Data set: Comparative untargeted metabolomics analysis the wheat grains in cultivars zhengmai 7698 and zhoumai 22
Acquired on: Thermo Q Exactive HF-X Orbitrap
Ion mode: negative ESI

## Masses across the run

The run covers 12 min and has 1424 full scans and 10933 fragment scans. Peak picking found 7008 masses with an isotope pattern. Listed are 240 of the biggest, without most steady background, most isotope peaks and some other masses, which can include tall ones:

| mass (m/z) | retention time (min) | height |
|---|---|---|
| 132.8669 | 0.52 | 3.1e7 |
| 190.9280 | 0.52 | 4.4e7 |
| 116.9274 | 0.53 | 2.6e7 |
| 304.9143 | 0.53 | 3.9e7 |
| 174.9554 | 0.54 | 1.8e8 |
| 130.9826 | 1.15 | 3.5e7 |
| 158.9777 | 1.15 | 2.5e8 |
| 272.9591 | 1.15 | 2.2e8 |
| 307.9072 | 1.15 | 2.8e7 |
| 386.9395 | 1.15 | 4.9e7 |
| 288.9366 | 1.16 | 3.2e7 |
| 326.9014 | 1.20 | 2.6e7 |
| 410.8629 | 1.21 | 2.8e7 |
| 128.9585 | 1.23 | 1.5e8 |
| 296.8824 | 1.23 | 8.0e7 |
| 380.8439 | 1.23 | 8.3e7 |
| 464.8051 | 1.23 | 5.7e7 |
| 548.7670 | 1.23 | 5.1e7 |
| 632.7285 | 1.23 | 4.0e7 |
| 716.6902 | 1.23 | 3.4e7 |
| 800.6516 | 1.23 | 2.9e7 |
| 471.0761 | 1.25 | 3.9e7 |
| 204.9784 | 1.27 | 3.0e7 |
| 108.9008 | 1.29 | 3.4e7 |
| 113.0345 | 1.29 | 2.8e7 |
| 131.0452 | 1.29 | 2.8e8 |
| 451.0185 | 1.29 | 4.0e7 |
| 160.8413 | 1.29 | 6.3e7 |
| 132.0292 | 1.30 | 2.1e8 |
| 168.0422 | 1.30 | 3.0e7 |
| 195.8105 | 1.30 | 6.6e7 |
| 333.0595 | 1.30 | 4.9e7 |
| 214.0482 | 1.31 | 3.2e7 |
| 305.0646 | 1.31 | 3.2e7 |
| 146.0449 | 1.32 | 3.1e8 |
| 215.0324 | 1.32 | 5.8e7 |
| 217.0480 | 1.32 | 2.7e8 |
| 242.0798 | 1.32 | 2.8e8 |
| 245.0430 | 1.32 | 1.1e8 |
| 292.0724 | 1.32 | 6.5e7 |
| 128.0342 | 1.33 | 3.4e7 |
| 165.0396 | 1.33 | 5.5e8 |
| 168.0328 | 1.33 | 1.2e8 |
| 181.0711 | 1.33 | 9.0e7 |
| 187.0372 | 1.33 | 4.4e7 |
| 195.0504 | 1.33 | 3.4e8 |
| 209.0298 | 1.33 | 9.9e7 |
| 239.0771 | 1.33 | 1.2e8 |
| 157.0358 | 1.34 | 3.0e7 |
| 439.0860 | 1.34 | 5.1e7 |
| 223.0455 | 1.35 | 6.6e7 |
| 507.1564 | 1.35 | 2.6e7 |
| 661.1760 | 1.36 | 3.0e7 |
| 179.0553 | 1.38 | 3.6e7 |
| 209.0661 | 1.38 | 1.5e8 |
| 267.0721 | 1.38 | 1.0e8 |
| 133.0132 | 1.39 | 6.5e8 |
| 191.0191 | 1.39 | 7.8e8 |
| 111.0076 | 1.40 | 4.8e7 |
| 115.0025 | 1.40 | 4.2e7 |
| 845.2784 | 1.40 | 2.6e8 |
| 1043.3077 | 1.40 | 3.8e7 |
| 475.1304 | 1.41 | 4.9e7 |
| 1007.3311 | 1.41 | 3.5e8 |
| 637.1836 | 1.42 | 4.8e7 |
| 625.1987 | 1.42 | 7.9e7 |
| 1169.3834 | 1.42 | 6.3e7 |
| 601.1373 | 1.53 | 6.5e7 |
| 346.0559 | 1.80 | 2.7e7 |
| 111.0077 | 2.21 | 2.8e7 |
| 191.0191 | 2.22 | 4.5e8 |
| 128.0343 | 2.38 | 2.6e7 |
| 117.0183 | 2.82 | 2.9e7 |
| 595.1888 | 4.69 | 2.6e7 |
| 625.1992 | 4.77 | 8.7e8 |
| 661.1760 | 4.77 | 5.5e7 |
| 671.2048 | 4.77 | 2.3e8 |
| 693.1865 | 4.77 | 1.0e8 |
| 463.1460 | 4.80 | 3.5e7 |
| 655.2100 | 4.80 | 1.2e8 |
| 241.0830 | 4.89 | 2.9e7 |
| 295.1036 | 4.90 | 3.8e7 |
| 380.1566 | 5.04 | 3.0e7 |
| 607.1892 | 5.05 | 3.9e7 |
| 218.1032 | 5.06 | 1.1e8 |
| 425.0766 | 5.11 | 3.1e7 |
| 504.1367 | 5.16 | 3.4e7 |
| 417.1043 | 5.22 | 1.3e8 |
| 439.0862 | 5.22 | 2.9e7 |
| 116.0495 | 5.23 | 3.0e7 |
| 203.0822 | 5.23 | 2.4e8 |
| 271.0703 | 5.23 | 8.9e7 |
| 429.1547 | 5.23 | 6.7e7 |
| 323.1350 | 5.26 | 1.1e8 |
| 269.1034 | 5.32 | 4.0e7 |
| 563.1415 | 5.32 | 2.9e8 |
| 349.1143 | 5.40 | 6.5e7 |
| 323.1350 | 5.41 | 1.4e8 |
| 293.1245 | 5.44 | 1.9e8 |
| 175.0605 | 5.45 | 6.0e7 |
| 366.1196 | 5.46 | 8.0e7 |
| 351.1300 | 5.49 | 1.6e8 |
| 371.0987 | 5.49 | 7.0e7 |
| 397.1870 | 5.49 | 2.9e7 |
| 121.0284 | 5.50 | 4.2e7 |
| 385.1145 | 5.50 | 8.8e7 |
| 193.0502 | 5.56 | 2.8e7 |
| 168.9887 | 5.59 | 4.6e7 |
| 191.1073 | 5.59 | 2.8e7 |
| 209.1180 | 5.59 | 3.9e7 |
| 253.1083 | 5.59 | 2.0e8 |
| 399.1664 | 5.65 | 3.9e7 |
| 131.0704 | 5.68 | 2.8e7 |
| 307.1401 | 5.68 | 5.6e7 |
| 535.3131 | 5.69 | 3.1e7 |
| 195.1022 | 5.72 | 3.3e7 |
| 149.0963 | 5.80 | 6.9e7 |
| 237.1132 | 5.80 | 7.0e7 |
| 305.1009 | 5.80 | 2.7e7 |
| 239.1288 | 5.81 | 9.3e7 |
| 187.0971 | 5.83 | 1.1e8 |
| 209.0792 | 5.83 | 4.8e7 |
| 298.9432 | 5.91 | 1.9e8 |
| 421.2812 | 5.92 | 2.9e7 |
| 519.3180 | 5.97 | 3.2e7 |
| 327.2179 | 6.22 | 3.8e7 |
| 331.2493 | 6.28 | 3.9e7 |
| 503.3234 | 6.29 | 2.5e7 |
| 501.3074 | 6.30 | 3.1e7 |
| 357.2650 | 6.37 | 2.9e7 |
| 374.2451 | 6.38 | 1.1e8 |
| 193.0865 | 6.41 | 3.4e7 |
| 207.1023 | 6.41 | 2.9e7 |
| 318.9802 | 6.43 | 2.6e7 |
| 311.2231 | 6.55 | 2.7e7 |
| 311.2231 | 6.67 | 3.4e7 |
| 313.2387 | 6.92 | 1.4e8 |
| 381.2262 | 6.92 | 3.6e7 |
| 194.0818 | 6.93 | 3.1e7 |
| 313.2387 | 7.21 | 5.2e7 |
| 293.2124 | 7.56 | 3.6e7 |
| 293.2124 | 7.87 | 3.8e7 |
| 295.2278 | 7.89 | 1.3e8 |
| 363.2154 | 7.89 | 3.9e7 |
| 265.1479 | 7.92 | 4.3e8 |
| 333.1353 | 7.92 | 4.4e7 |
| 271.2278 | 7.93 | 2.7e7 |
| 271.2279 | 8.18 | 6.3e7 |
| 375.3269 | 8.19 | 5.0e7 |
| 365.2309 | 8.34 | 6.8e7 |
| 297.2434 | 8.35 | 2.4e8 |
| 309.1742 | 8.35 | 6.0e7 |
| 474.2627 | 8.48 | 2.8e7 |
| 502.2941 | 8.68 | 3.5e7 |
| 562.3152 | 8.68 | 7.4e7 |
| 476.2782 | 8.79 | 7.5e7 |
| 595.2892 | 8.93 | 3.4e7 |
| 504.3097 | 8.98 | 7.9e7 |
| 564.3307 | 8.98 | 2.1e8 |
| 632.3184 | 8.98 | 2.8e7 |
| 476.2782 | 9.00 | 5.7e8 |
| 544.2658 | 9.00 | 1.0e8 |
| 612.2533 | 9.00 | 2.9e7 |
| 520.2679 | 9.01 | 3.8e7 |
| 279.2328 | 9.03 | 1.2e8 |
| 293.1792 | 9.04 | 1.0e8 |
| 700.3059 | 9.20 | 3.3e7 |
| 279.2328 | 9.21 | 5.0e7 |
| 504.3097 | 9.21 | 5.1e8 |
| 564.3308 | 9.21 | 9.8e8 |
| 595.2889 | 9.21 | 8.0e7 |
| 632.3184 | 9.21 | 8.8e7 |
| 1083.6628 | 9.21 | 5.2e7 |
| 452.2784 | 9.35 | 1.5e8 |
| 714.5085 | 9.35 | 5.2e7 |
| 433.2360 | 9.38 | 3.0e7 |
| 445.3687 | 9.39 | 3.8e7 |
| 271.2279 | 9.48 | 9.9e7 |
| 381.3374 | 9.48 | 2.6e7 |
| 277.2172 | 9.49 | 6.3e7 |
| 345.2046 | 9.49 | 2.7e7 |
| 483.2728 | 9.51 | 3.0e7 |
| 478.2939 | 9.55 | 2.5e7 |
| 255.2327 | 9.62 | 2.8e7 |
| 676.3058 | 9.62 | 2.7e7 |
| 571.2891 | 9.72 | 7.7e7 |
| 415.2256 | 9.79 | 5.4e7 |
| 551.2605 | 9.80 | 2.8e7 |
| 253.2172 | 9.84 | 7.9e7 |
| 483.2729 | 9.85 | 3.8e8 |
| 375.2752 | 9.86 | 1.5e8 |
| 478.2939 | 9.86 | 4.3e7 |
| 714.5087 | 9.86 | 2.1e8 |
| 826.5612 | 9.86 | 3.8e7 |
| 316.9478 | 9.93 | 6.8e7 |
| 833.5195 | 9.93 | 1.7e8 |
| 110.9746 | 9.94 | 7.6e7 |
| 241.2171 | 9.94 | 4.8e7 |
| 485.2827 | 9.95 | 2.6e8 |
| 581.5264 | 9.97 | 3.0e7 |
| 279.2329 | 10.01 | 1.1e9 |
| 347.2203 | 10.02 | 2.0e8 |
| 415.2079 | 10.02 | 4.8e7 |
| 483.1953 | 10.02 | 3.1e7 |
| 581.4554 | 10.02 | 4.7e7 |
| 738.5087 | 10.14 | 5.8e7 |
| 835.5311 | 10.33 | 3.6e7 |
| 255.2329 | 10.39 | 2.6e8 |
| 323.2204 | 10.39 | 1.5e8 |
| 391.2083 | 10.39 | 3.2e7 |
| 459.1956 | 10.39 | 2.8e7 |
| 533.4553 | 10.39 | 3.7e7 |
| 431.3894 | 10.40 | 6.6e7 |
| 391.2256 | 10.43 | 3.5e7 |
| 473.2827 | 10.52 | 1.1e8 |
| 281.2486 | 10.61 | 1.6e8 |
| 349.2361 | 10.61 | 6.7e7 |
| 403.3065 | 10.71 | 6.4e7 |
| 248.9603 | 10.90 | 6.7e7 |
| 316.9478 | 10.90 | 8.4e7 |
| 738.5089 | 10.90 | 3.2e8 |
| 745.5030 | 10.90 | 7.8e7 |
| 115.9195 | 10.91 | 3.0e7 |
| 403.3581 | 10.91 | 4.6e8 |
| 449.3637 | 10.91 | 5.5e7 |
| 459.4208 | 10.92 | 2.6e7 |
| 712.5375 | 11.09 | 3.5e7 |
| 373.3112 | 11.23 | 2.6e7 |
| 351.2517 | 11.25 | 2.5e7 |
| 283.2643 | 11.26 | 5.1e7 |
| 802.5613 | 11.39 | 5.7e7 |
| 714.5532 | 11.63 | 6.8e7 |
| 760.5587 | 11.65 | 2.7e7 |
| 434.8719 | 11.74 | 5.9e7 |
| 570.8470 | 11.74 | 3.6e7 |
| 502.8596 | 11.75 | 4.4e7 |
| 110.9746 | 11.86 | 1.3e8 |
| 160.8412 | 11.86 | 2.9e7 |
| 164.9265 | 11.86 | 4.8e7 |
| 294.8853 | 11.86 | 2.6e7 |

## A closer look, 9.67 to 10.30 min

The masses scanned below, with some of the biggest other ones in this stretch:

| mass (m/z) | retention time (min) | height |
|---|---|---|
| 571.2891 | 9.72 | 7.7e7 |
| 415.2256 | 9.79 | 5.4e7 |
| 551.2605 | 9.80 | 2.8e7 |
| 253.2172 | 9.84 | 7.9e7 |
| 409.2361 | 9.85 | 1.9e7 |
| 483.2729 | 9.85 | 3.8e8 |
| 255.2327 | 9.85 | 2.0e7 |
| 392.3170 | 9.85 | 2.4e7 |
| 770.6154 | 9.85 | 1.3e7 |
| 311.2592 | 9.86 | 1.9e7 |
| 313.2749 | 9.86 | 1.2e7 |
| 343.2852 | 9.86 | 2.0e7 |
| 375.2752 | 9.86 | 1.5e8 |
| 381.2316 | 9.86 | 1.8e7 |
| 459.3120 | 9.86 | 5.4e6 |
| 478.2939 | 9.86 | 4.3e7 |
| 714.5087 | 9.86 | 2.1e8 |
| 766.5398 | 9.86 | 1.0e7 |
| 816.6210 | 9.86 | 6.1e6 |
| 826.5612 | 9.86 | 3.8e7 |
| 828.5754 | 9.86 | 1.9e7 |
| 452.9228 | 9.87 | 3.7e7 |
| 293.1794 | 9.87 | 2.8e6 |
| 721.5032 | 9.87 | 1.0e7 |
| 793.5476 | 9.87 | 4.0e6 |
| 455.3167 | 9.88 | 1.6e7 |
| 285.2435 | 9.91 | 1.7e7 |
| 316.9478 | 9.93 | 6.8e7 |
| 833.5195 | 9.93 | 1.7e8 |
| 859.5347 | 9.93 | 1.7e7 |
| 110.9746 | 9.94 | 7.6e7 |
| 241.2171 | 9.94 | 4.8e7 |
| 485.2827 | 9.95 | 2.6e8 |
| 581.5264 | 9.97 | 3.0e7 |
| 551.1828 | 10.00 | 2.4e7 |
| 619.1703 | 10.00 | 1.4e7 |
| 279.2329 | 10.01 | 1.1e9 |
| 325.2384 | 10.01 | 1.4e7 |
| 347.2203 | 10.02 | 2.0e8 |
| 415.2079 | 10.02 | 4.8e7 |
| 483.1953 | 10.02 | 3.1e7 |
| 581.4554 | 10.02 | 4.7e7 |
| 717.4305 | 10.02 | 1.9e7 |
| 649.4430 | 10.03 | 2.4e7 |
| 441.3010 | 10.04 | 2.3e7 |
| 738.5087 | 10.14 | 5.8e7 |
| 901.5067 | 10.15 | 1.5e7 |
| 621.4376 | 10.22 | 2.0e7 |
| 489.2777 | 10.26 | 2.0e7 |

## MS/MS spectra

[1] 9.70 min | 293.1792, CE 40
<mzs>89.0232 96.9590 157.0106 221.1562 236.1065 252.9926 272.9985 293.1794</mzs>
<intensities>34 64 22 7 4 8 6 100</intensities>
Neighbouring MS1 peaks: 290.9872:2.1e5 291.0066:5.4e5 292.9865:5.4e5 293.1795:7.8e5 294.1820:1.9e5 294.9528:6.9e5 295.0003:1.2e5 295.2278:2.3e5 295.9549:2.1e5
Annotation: Candidate ion formulas, none certain: C14H29O4S- 0.77. If right, neutral C14H30O4S, [M-H]-.

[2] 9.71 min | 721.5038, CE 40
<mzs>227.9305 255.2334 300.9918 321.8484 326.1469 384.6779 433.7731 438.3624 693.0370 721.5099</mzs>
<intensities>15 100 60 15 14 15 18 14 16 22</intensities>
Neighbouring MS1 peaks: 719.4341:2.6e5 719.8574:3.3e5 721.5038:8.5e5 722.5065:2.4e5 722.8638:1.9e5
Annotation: Tentative composition C38H74O10P-.

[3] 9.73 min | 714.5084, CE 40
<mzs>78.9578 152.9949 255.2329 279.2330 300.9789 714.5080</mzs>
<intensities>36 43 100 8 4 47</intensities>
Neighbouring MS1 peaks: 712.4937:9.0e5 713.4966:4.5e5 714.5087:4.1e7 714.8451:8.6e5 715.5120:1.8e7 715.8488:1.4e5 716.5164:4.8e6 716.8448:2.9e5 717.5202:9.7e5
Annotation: The ion is C39H73NO8P-. This scan alone may not settle the call.

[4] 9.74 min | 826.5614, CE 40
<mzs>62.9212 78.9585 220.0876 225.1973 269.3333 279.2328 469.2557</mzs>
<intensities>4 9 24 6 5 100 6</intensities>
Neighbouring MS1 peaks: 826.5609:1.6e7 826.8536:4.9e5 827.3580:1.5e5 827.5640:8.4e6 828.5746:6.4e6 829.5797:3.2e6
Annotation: Tentative composition C45H81NO10P-.

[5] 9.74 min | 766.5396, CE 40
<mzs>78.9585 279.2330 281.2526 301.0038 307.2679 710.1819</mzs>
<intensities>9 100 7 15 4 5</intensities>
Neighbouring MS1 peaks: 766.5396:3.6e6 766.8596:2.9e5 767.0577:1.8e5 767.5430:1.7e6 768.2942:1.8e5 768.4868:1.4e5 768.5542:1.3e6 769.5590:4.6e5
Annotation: The ion is C43H77NO8P-.

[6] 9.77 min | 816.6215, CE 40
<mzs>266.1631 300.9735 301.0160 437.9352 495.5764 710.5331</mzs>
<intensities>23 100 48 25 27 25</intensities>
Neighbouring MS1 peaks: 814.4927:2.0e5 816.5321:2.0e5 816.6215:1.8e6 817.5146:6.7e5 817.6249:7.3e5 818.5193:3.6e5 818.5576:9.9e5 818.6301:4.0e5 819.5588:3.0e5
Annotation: Tentative composition C45H86NO11-. Another ion of the same compound would help confirm this.

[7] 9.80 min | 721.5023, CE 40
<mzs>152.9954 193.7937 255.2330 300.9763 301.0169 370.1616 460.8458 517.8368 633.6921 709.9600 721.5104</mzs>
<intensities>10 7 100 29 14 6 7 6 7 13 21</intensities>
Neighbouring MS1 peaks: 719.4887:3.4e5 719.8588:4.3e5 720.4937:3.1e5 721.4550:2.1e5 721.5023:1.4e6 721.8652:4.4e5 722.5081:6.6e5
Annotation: [M-H]- of PG 16:0_16:0, C38H75O10P (rule-based lipid annotation).

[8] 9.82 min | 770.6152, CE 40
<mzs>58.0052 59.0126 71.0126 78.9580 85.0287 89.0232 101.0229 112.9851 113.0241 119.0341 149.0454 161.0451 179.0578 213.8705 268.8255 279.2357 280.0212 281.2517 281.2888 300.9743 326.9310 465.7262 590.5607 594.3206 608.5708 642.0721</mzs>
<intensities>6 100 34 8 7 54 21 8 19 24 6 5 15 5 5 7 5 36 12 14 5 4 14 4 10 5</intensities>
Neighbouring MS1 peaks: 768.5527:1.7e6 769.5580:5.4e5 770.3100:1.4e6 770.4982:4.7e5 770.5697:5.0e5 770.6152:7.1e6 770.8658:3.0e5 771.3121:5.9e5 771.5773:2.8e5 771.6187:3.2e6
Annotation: Probably HexCer 38:1;O3, C44H85NO9, as [M-H]-.

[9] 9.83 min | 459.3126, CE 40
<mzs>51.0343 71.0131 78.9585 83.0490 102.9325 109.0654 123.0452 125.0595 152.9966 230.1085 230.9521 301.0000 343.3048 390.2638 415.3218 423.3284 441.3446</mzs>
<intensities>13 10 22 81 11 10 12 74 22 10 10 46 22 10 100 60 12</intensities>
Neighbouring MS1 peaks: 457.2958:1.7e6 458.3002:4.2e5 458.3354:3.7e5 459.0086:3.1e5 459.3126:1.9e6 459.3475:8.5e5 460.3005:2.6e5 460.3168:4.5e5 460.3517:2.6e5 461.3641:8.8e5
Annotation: Not annotated.

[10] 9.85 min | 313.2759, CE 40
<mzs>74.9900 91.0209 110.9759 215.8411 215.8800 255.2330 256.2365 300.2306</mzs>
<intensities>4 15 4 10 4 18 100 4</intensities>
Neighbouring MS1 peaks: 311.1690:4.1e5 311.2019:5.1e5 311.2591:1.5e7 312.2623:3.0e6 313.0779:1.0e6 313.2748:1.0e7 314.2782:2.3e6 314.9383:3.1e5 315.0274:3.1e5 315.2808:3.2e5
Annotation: The ion is C19H37O3-. This scan alone may not settle the call. Some main peaks are unassigned, so the spectrum may be mixed.

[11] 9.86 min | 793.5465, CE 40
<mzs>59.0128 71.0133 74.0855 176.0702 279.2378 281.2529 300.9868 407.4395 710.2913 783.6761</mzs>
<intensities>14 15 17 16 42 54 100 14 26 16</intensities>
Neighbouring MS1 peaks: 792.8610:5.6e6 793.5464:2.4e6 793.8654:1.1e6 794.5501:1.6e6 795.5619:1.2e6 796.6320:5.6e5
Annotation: No annotation. The spectrum may be mixed.

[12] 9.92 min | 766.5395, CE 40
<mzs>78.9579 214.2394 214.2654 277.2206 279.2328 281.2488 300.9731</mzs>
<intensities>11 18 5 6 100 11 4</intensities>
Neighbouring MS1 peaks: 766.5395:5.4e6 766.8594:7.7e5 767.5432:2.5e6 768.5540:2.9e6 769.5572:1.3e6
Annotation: Ion C43H77NO8P-, likely [M-H]- of C43H78NO8P; structure open.

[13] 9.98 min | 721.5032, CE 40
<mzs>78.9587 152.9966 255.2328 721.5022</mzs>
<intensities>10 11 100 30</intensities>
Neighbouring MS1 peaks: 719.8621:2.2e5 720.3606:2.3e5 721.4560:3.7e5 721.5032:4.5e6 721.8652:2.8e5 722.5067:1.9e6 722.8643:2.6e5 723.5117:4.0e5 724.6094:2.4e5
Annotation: The ion is C38H74O10P-. This scan alone may not settle the call.

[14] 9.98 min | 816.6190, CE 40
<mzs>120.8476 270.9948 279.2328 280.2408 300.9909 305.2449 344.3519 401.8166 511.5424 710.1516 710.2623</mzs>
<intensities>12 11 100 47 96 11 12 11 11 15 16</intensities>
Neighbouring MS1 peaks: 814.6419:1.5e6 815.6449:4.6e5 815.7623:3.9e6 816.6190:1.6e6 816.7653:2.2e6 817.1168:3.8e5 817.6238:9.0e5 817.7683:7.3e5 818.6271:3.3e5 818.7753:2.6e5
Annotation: Appears at about the same time as scan 8, and the two masses fit one molecule, C44H85NO9, as [M-H]- there and [M+HCOO]- here. So this ion is probably C45H86NO11-.

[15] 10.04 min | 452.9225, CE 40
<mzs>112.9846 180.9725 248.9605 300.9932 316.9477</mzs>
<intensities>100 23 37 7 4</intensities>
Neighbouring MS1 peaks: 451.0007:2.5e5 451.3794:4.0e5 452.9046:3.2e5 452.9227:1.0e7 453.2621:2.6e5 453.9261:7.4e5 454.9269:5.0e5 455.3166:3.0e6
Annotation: Reads as inorganic or metal-containing ion.

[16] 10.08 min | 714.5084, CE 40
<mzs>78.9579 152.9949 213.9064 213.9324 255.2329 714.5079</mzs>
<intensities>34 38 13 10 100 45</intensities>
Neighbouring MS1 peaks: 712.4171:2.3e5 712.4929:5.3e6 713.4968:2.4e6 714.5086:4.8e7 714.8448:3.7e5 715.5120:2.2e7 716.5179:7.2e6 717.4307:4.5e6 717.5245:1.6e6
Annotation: Tentative composition C39H73NO8P-. This scan alone may not settle the call.

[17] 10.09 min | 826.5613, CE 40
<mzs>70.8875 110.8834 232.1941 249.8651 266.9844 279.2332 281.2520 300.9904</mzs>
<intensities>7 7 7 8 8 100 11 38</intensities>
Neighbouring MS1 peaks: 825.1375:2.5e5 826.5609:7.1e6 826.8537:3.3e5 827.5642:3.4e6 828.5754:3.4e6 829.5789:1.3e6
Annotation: Tentative composition C45H81NO10P-.

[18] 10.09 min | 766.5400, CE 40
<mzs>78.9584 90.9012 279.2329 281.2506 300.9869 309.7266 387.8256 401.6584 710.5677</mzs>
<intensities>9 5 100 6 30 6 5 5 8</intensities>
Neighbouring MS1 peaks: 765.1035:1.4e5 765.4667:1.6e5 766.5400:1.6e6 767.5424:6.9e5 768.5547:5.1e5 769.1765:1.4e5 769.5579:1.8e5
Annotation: The ion is C43H77NO8P-. This scan alone may not settle the call.

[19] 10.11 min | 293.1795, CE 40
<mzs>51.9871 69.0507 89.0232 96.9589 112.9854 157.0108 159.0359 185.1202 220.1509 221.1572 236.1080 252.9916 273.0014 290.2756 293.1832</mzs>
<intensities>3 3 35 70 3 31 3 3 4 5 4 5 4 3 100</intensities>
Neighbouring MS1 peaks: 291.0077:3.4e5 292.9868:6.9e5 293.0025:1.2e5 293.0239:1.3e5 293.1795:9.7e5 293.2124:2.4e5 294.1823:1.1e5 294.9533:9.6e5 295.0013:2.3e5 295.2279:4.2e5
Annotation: Candidate ion formulas, none certain: C14H29O4S- 0.67. If right, neutral C14H30O4S, [M-H]-. The spectrum may be mixed.

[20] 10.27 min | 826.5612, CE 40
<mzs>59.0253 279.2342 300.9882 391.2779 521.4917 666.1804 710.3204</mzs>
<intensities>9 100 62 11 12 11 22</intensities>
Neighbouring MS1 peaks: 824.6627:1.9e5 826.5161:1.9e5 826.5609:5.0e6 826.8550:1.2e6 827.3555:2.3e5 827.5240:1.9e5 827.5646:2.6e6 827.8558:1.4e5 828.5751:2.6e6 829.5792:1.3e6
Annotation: The ion is C45H81NO10P-.

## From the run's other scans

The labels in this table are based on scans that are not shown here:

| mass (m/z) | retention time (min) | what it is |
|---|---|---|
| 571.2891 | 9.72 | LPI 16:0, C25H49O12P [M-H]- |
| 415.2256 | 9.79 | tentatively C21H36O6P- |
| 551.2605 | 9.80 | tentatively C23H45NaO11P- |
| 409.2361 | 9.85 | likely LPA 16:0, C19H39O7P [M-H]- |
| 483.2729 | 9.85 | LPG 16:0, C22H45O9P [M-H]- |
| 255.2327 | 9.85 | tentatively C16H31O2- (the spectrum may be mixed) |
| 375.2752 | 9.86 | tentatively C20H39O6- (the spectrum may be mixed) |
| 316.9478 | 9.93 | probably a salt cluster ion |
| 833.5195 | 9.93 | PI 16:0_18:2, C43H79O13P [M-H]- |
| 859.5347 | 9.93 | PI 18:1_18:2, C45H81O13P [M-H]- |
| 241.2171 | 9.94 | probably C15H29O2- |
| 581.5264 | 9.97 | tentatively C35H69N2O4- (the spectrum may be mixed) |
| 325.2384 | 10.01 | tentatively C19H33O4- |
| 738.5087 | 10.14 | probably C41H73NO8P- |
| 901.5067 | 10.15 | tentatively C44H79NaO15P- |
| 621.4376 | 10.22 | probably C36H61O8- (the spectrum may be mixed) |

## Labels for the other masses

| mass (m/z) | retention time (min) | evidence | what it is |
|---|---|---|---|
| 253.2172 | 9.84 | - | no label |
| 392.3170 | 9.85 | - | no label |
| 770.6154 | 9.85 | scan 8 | likely HexCer 38:1;O3, C44H85NO9 [M-H]- |
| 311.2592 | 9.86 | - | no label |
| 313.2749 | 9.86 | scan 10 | probably C19H37O3- (the spectrum may be mixed) |
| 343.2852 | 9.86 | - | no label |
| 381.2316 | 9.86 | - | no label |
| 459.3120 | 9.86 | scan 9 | no label |
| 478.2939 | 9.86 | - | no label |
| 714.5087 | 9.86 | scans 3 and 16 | probably C39H73NO8P- |
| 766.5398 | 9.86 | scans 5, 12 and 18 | probably C43H78NO8P [M-H]- |
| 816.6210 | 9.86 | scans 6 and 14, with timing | probably [M+HCOO]- of the molecule that gives 770.6154 (likely HexCer 38:1;O3) |
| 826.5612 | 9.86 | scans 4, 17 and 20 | tentatively C45H81NO10P- |
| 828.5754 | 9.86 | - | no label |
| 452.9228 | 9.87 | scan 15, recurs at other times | probably an inorganic or metal-containing ion (perhaps background, or a peak's tail) |
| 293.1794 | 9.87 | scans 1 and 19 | no label |
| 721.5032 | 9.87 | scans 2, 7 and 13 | PG 16:0_16:0 or its isomer BMP, C38H75O10P [M-H]- |
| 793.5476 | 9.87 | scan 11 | no label |
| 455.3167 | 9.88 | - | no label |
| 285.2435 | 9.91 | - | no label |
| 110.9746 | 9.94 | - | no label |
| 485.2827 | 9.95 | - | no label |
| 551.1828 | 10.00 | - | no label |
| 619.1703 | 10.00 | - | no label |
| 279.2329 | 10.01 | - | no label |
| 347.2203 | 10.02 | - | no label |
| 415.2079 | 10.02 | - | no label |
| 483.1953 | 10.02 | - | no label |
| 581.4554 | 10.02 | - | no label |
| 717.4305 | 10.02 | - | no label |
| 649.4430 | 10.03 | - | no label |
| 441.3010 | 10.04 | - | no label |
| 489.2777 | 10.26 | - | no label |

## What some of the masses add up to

- At 9.85 min, 2 masses probably come from one molecule, likely HexCer 38:1;O3 (C44H85NO9): 770.6154 [M-H]- and 816.6210 [M+HCOO]-.